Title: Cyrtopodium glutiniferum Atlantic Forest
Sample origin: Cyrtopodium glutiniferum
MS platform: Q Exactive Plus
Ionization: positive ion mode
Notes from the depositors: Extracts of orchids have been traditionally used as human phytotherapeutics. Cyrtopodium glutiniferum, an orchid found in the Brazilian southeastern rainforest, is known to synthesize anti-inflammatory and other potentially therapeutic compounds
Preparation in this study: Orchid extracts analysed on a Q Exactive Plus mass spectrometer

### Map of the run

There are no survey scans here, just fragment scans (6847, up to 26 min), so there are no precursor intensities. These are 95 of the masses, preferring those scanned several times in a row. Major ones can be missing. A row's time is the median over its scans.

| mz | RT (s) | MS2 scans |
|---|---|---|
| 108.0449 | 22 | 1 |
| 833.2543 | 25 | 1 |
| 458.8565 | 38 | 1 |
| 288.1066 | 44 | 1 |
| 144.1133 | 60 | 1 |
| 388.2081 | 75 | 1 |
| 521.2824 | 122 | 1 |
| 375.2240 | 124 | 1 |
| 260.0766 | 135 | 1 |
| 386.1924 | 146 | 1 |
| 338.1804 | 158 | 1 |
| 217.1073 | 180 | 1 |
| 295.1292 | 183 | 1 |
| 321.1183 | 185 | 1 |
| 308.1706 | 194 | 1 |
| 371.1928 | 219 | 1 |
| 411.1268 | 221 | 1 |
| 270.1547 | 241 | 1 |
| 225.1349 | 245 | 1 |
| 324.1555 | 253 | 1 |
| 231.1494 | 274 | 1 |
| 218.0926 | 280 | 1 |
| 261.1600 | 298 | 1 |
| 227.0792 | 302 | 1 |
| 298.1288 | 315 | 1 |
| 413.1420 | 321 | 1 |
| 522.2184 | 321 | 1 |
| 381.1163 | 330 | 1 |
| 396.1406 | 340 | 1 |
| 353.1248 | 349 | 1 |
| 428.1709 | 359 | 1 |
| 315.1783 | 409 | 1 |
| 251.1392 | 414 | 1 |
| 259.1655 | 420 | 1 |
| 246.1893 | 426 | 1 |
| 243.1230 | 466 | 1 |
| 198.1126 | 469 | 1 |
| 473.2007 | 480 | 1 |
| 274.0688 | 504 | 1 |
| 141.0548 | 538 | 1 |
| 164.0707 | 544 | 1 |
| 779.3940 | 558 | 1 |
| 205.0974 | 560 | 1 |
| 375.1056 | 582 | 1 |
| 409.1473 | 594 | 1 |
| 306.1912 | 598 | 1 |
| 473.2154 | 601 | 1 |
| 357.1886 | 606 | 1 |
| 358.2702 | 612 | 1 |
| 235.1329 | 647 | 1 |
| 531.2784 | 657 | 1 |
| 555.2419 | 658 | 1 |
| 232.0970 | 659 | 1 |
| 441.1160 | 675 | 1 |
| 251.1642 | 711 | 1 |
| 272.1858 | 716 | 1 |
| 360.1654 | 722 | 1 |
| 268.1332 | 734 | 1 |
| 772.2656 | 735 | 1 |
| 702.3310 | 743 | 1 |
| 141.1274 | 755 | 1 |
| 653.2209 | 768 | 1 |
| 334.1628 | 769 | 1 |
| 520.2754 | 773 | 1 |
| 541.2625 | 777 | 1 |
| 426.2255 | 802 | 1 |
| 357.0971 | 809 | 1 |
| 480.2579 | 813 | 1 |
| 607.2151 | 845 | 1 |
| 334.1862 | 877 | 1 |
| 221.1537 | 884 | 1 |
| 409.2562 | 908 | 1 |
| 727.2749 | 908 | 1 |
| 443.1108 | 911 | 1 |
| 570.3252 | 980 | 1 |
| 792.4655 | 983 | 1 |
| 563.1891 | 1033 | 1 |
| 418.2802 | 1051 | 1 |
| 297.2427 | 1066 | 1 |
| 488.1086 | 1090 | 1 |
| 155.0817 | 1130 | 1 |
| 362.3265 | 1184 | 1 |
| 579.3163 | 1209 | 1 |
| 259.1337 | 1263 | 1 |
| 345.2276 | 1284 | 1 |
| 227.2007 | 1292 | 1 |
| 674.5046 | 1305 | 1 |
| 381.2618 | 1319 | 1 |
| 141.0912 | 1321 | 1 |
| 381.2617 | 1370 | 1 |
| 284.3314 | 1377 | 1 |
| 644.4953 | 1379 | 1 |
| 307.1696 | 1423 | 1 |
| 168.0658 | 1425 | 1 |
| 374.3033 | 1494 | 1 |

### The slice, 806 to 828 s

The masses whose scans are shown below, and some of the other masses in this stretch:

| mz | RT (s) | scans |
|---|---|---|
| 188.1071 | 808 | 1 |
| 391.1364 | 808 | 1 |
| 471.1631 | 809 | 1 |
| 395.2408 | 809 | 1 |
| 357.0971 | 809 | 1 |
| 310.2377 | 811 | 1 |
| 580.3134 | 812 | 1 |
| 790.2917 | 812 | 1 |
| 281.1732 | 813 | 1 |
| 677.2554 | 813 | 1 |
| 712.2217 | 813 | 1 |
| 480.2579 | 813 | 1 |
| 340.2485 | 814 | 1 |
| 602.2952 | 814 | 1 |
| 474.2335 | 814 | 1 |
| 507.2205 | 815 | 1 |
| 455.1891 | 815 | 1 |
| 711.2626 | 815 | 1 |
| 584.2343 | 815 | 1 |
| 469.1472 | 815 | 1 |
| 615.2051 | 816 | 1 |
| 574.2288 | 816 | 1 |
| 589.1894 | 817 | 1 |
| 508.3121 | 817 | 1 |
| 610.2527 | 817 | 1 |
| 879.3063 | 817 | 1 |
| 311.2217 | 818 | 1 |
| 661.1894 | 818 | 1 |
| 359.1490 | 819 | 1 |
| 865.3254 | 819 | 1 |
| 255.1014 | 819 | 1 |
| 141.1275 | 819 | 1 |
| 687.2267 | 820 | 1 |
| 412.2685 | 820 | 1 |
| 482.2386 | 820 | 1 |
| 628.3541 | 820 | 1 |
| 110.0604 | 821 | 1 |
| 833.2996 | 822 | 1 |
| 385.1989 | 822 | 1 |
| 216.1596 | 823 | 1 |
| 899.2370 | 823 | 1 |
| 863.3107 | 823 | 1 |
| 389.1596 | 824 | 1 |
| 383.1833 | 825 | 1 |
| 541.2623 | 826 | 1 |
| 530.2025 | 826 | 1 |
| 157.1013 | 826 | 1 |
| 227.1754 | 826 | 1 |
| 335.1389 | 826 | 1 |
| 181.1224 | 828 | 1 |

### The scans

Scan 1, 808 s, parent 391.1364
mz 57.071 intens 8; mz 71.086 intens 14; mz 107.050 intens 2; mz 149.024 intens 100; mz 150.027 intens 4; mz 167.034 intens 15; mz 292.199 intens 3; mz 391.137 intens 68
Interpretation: Formula candidates: C18H24NaO8+ 0.44; C13H28O11P+ 0.37. Small ions: 149.024 C8H5O3+, 71.086 C5H11+. Often a marker: 149.024 (phthalate); isomers are possible.

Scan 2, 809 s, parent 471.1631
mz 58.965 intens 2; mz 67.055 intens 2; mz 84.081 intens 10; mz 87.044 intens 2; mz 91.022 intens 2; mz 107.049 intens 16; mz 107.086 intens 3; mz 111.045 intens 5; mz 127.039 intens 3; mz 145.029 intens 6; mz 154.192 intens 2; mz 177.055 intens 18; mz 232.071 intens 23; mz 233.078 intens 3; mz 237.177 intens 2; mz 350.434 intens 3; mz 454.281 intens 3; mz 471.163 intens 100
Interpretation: Small ions: 127.039 C6H7O3+, 111.045 C6H7O2+, 107.086 C8H11+, 107.049 C7H7O+, 87.044 C4H7O2+, 84.081 C5H10N+. Often a marker: 84.081 (lysine or pipecolate immonium); isomers are possible.

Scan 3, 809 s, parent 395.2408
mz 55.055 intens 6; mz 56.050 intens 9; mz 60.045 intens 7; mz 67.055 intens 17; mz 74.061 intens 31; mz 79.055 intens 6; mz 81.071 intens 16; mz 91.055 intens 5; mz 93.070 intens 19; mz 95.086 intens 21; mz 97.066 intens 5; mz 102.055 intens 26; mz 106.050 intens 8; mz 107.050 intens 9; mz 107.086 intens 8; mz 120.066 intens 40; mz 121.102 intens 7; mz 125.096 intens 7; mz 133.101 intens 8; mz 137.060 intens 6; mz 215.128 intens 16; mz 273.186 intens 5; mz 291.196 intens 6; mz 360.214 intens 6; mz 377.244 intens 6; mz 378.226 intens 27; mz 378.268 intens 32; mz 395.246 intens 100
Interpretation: Small ions: 137.060 C8H9O2+, 125.096 C8H13O+, 121.102 C9H13+, 120.066 C4H10NO3+, 107.086 C8H11+, 107.050 C7H7O+, 106.050 C3H8NO3+, 102.055 C4H8NO2+, 97.066 C6H9O+, 95.086 C7H11+, 93.070 C7H9+, 91.055 C7H7+, 81.071 C6H9+, 79.055 C6H7+, 67.055 C5H7+, 60.045 C2H6NO+.

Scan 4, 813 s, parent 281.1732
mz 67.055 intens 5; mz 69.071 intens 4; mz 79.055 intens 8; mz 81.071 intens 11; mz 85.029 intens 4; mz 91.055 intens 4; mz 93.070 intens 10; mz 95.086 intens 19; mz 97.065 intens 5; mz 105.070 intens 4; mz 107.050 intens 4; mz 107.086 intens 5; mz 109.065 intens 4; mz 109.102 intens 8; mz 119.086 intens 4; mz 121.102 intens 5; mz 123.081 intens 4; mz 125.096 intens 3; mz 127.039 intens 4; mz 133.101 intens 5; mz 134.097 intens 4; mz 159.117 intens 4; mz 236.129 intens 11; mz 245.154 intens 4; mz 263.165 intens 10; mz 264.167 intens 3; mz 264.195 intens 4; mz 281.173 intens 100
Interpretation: Formula candidates: C10H26N4O3P+ 0.37. Neutral losses: 2 H2O to 245.154. Small ions: 159.117 C12H15+, 134.097 C9H12N+, 133.101 C10H13+, 127.039 C6H7O3+, 125.096 C8H13O+, 123.081 C8H11O+, 109.102 C8H13+, 107.086 C8H11+, 107.050 C7H7O+, 105.070 C8H9+, 97.065 C6H9O+, 95.086 C7H11+, 85.029 C4H5O2+, 81.071 C6H9+, 79.055 C6H7+, 69.071 C5H9+, 67.055 C5H7+.

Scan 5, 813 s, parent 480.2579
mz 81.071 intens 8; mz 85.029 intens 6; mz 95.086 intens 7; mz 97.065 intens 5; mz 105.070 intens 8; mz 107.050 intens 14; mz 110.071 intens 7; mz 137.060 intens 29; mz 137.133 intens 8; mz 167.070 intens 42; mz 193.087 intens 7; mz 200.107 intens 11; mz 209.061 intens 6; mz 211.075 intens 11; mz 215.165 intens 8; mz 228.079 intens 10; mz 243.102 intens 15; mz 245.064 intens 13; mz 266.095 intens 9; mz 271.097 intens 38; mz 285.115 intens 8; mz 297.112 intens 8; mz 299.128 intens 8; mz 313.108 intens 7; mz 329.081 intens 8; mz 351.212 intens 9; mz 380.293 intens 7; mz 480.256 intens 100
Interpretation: Small ions: 107.050 C7H7O+, 105.070 C8H9+, 97.065 C6H9O+, 95.086 C7H11+, 85.029 C4H5O2+, 81.071 C6H9+.

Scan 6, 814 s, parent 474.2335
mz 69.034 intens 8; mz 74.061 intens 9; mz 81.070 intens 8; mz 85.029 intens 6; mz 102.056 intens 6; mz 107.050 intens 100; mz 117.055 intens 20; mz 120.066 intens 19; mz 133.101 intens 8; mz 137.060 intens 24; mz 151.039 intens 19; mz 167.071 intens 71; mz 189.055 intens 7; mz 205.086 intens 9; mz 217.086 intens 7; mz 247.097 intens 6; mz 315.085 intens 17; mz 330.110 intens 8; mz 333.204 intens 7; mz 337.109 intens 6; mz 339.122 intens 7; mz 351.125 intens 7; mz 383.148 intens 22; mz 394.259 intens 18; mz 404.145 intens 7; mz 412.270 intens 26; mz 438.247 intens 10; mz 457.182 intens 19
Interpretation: Small ions: 133.101 C10H13+, 120.066 C4H10NO3+, 117.055 C5H9O3+, 107.050 C7H7O+, 102.056 C4H8NO2+, 85.029 C4H5O2+, 81.070 C6H9+, 74.061 C3H8NO+.

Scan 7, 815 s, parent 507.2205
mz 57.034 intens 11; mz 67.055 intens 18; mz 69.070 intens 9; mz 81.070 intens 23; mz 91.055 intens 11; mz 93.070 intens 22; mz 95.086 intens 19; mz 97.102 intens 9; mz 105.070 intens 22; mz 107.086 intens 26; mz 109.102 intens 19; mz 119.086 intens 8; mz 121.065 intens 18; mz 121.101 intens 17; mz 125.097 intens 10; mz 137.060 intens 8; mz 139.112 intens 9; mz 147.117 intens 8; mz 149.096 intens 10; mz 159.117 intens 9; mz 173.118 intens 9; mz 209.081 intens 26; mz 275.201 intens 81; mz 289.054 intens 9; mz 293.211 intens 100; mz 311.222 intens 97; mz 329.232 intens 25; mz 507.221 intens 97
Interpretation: Ion formula probably C24H36NaO10+. This ion alone may not settle the call. (p = 0.69).
Fragment ions: 57.034: C3H5O+; 67.055: C5H7+; 69.070: C5H9+; 81.070: C6H9+; 91.055: C7H7+; 93.070: C7H9+; 95.086: C7H11+; 97.102: C7H13+; 105.070: C8H9+; 107.086: C8H11+; 109.102: C8H13+; 119.086: C9H11+; 121.065: C8H9O+; 121.101: C9H13+; 125.097: C8H13O+; 137.060: C8H9O2+; 139.112: C9H15O+; 147.117: C11H15+; 149.096: C10H13O+; 159.117: C12H15+; 173.118: C9H17O3+; 209.081: C11H13O4+; 275.201: C18H27O2+; 289.054: C9H14NaO9+; 293.211: C18H29O3+; 311.222: C18H31O4+; 507.221: C24H36NaO10+ precursor

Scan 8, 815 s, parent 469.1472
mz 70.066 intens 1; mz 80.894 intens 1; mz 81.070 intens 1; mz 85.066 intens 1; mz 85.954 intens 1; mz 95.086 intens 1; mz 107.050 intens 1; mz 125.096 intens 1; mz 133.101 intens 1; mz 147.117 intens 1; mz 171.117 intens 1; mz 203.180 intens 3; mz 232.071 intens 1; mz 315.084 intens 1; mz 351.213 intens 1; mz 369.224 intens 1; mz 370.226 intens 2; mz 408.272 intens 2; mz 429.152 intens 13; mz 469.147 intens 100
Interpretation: Small ions: 147.117 C11H15+, 107.050 C7H7O+, 95.086 C7H11+, 81.070 C6H9+, 70.066 C4H8N+.

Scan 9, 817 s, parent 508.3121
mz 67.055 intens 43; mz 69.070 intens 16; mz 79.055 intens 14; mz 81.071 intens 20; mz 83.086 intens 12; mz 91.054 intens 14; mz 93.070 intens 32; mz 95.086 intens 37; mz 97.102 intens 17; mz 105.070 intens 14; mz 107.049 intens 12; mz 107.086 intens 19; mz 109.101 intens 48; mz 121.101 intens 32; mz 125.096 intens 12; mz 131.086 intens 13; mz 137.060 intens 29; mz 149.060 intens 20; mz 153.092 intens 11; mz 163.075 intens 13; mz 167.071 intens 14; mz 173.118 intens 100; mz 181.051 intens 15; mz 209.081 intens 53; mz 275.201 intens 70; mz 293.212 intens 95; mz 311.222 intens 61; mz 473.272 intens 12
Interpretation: Small ions: 173.118 C9H17O3+, 153.092 C9H13O2+, 125.096 C8H13O+, 121.101 C9H13+, 109.101 C8H13+, 107.086 C8H11+, 107.049 C7H7O+, 105.070 C8H9+, 97.102 C7H13+, 95.086 C7H11+, 93.070 C7H9+, 91.054 C7H7+, 83.086 C6H11+, 81.071 C6H9+, 79.055 C6H7+, 69.070 C5H9+, 67.055 C5H7+.

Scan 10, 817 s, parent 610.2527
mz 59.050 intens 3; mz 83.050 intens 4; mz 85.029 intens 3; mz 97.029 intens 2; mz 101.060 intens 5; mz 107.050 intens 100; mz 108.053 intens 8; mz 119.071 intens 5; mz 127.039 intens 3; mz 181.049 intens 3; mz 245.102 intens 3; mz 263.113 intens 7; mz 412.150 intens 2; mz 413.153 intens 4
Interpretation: Formula candidates: C33H37N3NaO7+ 0.24. Small ions: 107.050 C7H7O+, 101.060 C5H9O2+.

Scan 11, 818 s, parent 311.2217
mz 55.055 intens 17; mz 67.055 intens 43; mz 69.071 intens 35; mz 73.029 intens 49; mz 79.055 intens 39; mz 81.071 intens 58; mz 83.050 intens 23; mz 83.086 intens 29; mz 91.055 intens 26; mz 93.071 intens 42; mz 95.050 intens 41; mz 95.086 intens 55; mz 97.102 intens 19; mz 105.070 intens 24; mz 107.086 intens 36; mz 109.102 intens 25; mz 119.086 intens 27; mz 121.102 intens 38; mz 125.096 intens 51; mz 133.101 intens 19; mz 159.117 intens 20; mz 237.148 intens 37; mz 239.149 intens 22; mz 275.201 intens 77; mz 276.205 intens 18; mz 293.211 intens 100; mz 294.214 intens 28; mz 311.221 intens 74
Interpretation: The ion is C18H31O4+. (p = 1.00).
Fragment ions: 55.055: C4H7+; 67.055: C5H7+; 69.071: C5H9+; 73.029: C3H5O2+; 79.055: C6H7+; 81.071: C6H9+; 83.050: C5H7O+; 83.086: C6H11+; 91.055: C7H7+; 93.071: C7H9+; 95.050: C6H7O+; 95.086: C7H11+; 97.102: C7H13+; 105.070: C8H9+; 107.086: C8H11+; 109.102: C8H13+; 119.086: C9H11+; 121.102: C9H13+; 125.096: C8H13O+; 133.101: C10H13+; 159.117: C12H15+; 275.201: C18H27O2+ (loss of 2 H2O); 311.221: C18H31O4+ precursor

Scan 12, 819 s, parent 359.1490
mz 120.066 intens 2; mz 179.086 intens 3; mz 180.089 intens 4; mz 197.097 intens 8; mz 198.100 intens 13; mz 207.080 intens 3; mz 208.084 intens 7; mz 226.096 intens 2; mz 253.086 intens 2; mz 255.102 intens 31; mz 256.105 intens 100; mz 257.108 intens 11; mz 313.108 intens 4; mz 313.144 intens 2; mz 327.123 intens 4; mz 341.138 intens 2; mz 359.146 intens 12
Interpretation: The ion is C20H23O6+. Much of the strong signal is not assigned to this ion.

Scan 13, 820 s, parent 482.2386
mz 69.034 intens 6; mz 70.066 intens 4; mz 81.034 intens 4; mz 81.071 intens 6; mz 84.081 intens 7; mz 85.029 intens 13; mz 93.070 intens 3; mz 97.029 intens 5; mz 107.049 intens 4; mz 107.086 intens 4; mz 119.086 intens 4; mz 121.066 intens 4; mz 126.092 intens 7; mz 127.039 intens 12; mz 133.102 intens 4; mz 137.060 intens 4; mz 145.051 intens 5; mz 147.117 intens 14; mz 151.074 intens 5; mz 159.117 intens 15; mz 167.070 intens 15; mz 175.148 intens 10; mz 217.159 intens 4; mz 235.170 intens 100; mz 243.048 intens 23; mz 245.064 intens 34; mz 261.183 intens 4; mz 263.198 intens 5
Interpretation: Ion formula probably C24H36NO9+. This spectrum alone may not be enough to confirm it. (p = 0.57).
Fragment ions: 69.034: C4H5O+; 81.034: C5H5O+; 81.071: C6H9+; 85.029: C4H5O2+; 97.029: C5H5O2+; 107.049: C7H7O+; 127.039: C6H7O3+; 137.060: C8H9O2+; 145.051: C6H9O4+; 147.117: C11H15+; 159.117: C12H15+; 167.070: C9H11O3+; 175.148: C13H19+; 235.170: C15H23O2+

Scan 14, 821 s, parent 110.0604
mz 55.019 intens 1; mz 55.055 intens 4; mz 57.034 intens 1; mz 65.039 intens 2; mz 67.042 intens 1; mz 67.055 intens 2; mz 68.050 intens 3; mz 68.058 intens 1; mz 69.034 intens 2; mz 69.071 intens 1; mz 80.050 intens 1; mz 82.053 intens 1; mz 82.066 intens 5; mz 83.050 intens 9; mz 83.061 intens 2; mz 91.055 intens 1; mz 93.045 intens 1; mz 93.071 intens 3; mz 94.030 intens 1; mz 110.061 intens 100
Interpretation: Likely formula C6H7NO ([M+H]+, ion C6H8NO+). (p = 0.70).
Fragment ions: 55.019: C3H3O+ (loss of C3H5N); 55.055: C4H7+ (loss of C2HNO); 57.034: C3H5O+ (loss of C3H3N); 65.039: C5H5+ (loss of CH3NO); 67.055: C5H7+ (loss of HNCO); 68.050: C4H6N+ (loss of C2H2O); 69.034: C4H5O+ (loss of C2H3N); 80.050: C5H6N+ (loss of CH2O); 82.066: C5H8N+ (loss of CO); 83.050: C5H7O+ (loss of HCN); 94.030: C5H4NO+ (loss of CH4); 110.061: C6H8NO+ precursor

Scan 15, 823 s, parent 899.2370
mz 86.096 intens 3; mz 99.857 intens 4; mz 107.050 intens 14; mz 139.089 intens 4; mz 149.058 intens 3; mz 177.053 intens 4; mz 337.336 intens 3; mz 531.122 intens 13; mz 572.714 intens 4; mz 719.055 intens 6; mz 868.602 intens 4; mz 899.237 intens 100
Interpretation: Small ions: 107.050 C7H7O+, 86.096 C5H12N+. Often a marker: 86.096 (leucine or isoleucine immonium); isomers are possible.

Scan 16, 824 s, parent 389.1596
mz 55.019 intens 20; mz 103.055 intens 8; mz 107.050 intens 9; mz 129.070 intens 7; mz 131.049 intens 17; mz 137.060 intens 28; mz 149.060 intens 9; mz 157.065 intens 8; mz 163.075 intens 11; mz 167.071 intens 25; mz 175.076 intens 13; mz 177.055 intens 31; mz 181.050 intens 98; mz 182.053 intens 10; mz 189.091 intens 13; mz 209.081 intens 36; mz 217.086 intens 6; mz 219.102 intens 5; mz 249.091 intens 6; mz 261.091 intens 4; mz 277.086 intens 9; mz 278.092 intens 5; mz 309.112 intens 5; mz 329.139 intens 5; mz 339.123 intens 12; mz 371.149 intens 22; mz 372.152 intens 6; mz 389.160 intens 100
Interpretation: Likely formula C21H24O7 ([M+H]+, ion C21H25O7+). (p = 0.75). Class: Furanoid lignans.
Fragment ions: 55.019: C3H3O+; 103.055: C8H7+; 107.050: C7H7O+; 129.070: C10H9+; 131.049: C9H7O+; 137.060: C8H9O2+; 149.060: C9H9O2+; 157.065: C11H9O+; 163.075: C10H11O2+; 167.071: C9H11O3+; 175.076: C11H11O2+; 177.055: C10H9O3+; 181.050: C9H9O4+; 189.091: C12H13O2+; 209.081: C11H13O4+; 217.086: C13H13O3+; 219.102: C13H15O3+; 261.091: C18H13O2+; 277.086: C18H13O3+; 329.139: C19H21O5+ (loss of C2H4O2); 339.123: C20H19O5+; 389.160: C21H25O7+ precursor
Structure candidates for C21H24O7 [M+H]+, most likely first: Medioresil, COc1cc(C2OCC3C(c4cc(OC)c(O)c(OC)c4)OCC23)ccc1O 0.12; COc1cc(CC2COCC2C(=O)c2cc(OC)c(O)c(OC)c2)ccc1O (in silico) 0.11; other 0.77

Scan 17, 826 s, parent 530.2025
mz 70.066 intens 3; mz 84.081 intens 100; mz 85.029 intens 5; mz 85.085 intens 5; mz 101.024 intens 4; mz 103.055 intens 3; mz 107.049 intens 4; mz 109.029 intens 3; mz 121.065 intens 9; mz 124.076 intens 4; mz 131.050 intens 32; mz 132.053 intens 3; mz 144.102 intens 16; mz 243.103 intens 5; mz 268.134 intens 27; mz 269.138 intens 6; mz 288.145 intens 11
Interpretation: Formula candidates: C27H32NO10+ 0.88. Under C27H32NO10+: assigned ions: 288.145 C13H22NO6+, 268.134 C17H18NO2+, 243.103 C15H15O3+, 144.102 C7H14NO2+, 131.050 C9H7O+, 121.065 C8H9O+, 85.029 C4H5O2+, 84.081 C5H10N+.

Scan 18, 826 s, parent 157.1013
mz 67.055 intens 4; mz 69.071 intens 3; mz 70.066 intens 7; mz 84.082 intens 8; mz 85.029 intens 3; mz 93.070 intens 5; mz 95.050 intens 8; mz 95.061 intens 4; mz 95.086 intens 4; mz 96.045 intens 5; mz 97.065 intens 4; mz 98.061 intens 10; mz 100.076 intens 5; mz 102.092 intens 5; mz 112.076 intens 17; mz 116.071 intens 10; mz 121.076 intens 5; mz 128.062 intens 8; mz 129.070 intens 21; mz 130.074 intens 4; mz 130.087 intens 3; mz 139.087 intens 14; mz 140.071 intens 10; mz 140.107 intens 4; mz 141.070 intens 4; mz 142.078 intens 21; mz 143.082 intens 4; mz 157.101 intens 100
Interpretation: Neutral losses: C2H4 to 129.070. Small ions: 129.070 C10H9+, 95.086 C7H11+, 93.070 C7H9+, 67.055 C5H7+.

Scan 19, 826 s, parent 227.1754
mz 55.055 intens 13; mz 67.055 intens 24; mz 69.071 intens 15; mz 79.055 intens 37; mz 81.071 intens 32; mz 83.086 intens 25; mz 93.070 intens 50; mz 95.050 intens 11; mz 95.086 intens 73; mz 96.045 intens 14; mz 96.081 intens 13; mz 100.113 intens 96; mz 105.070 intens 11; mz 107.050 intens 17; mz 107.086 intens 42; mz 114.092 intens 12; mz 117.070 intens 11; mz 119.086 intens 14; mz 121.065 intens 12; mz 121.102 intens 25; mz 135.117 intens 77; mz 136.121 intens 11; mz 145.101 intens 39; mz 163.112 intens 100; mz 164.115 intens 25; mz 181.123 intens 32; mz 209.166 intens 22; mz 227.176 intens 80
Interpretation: Ion formula probably C12H23N2O2+. A better scan would help confirm this. (p = 0.81).
Fragment ions: 55.055: C4H7+; 67.055: C5H7+; 69.071: C5H9+; 79.055: C6H7+; 81.071: C6H9+; 83.086: C6H11+; 93.070: C7H9+; 95.050: C6H7O+; 95.086: C7H11+; 96.045: C5H6NO+; 96.081: C6H10N+; 100.113: C6H14N+; 105.070: C8H9+; 107.050: C7H7O+; 107.086: C8H11+; 114.092: C6H12NO+; 117.070: C9H9+; 119.086: C9H11+; 121.065: C8H9O+; 121.102: C9H13+; 135.117: C10H15+ (loss of C2H8N2O2); 145.101: C11H13+; 163.112: C11H15O+; 181.123: C11H17O2+ (loss of CH6N2); 209.166: C12H21N2O+ (loss of H2O); 227.176: C12H23N2O2+ precursor

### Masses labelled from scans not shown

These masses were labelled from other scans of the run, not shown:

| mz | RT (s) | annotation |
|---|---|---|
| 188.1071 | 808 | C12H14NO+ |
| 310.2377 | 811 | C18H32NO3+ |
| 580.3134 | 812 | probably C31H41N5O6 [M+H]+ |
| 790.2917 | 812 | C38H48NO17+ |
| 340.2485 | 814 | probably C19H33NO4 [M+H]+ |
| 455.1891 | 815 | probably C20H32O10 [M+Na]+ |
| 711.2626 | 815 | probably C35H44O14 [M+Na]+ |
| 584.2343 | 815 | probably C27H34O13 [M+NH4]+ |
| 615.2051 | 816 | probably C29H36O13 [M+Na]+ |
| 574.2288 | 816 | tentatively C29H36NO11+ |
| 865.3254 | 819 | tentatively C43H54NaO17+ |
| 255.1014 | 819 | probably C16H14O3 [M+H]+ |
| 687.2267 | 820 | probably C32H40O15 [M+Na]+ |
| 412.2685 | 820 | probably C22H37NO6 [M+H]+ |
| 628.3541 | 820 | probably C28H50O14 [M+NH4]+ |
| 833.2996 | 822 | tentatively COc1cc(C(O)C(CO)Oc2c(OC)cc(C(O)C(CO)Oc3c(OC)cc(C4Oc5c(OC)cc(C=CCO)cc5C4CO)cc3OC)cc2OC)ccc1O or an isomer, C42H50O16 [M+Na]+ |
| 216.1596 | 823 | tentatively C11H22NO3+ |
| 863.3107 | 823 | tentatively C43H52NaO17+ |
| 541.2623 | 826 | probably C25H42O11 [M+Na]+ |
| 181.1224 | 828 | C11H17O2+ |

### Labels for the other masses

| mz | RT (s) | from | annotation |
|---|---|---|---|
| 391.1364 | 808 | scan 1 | unknown |
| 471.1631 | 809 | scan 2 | unknown |
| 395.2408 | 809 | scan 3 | unknown |
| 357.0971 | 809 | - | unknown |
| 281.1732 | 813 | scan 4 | unknown |
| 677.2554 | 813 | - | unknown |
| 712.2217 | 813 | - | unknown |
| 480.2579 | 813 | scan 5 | unknown |
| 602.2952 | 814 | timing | probably [M+Na]+ of the molecule that gives 580.3134 (C31H41N5O6) |
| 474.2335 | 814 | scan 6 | unknown |
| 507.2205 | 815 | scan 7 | tentatively C24H36NaO10+ |
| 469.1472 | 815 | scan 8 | unknown |
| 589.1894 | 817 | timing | probably [M+Na]+ of the molecule that gives 584.2343 (C27H34O13) |
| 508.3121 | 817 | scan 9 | unknown |
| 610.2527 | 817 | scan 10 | unknown |
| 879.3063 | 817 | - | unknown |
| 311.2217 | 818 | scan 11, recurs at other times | C18H31O4+ (perhaps background, or a peak's tail) |
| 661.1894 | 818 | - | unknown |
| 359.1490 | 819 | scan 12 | probably C20H23O6+ (the spectrum may be mixed) |
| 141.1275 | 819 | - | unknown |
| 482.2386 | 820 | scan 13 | tentatively C24H36NO9+ |
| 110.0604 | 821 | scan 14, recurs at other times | probably C6H7NO [M+H]+ (perhaps background, or a peak's tail) |
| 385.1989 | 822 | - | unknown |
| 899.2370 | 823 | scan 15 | unknown |
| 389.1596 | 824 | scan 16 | probably C21H24O7 [M+H]+ |
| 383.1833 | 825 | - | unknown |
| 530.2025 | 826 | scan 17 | unknown |
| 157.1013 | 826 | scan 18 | unknown |
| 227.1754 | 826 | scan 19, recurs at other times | tentatively C12H23N2O2+ (perhaps background, or a peak's tail) |
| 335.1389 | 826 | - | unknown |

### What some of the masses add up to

- At 812 s, 2 masses probably come from one molecule, C31H41N5O6: 580.3134 [M+H]+ and 602.2952 [M+Na]+.
- At 815 s, 2 masses probably come from one molecule, C27H34O13: 584.2343 [M+NH4]+ and 589.1894 [M+Na]+.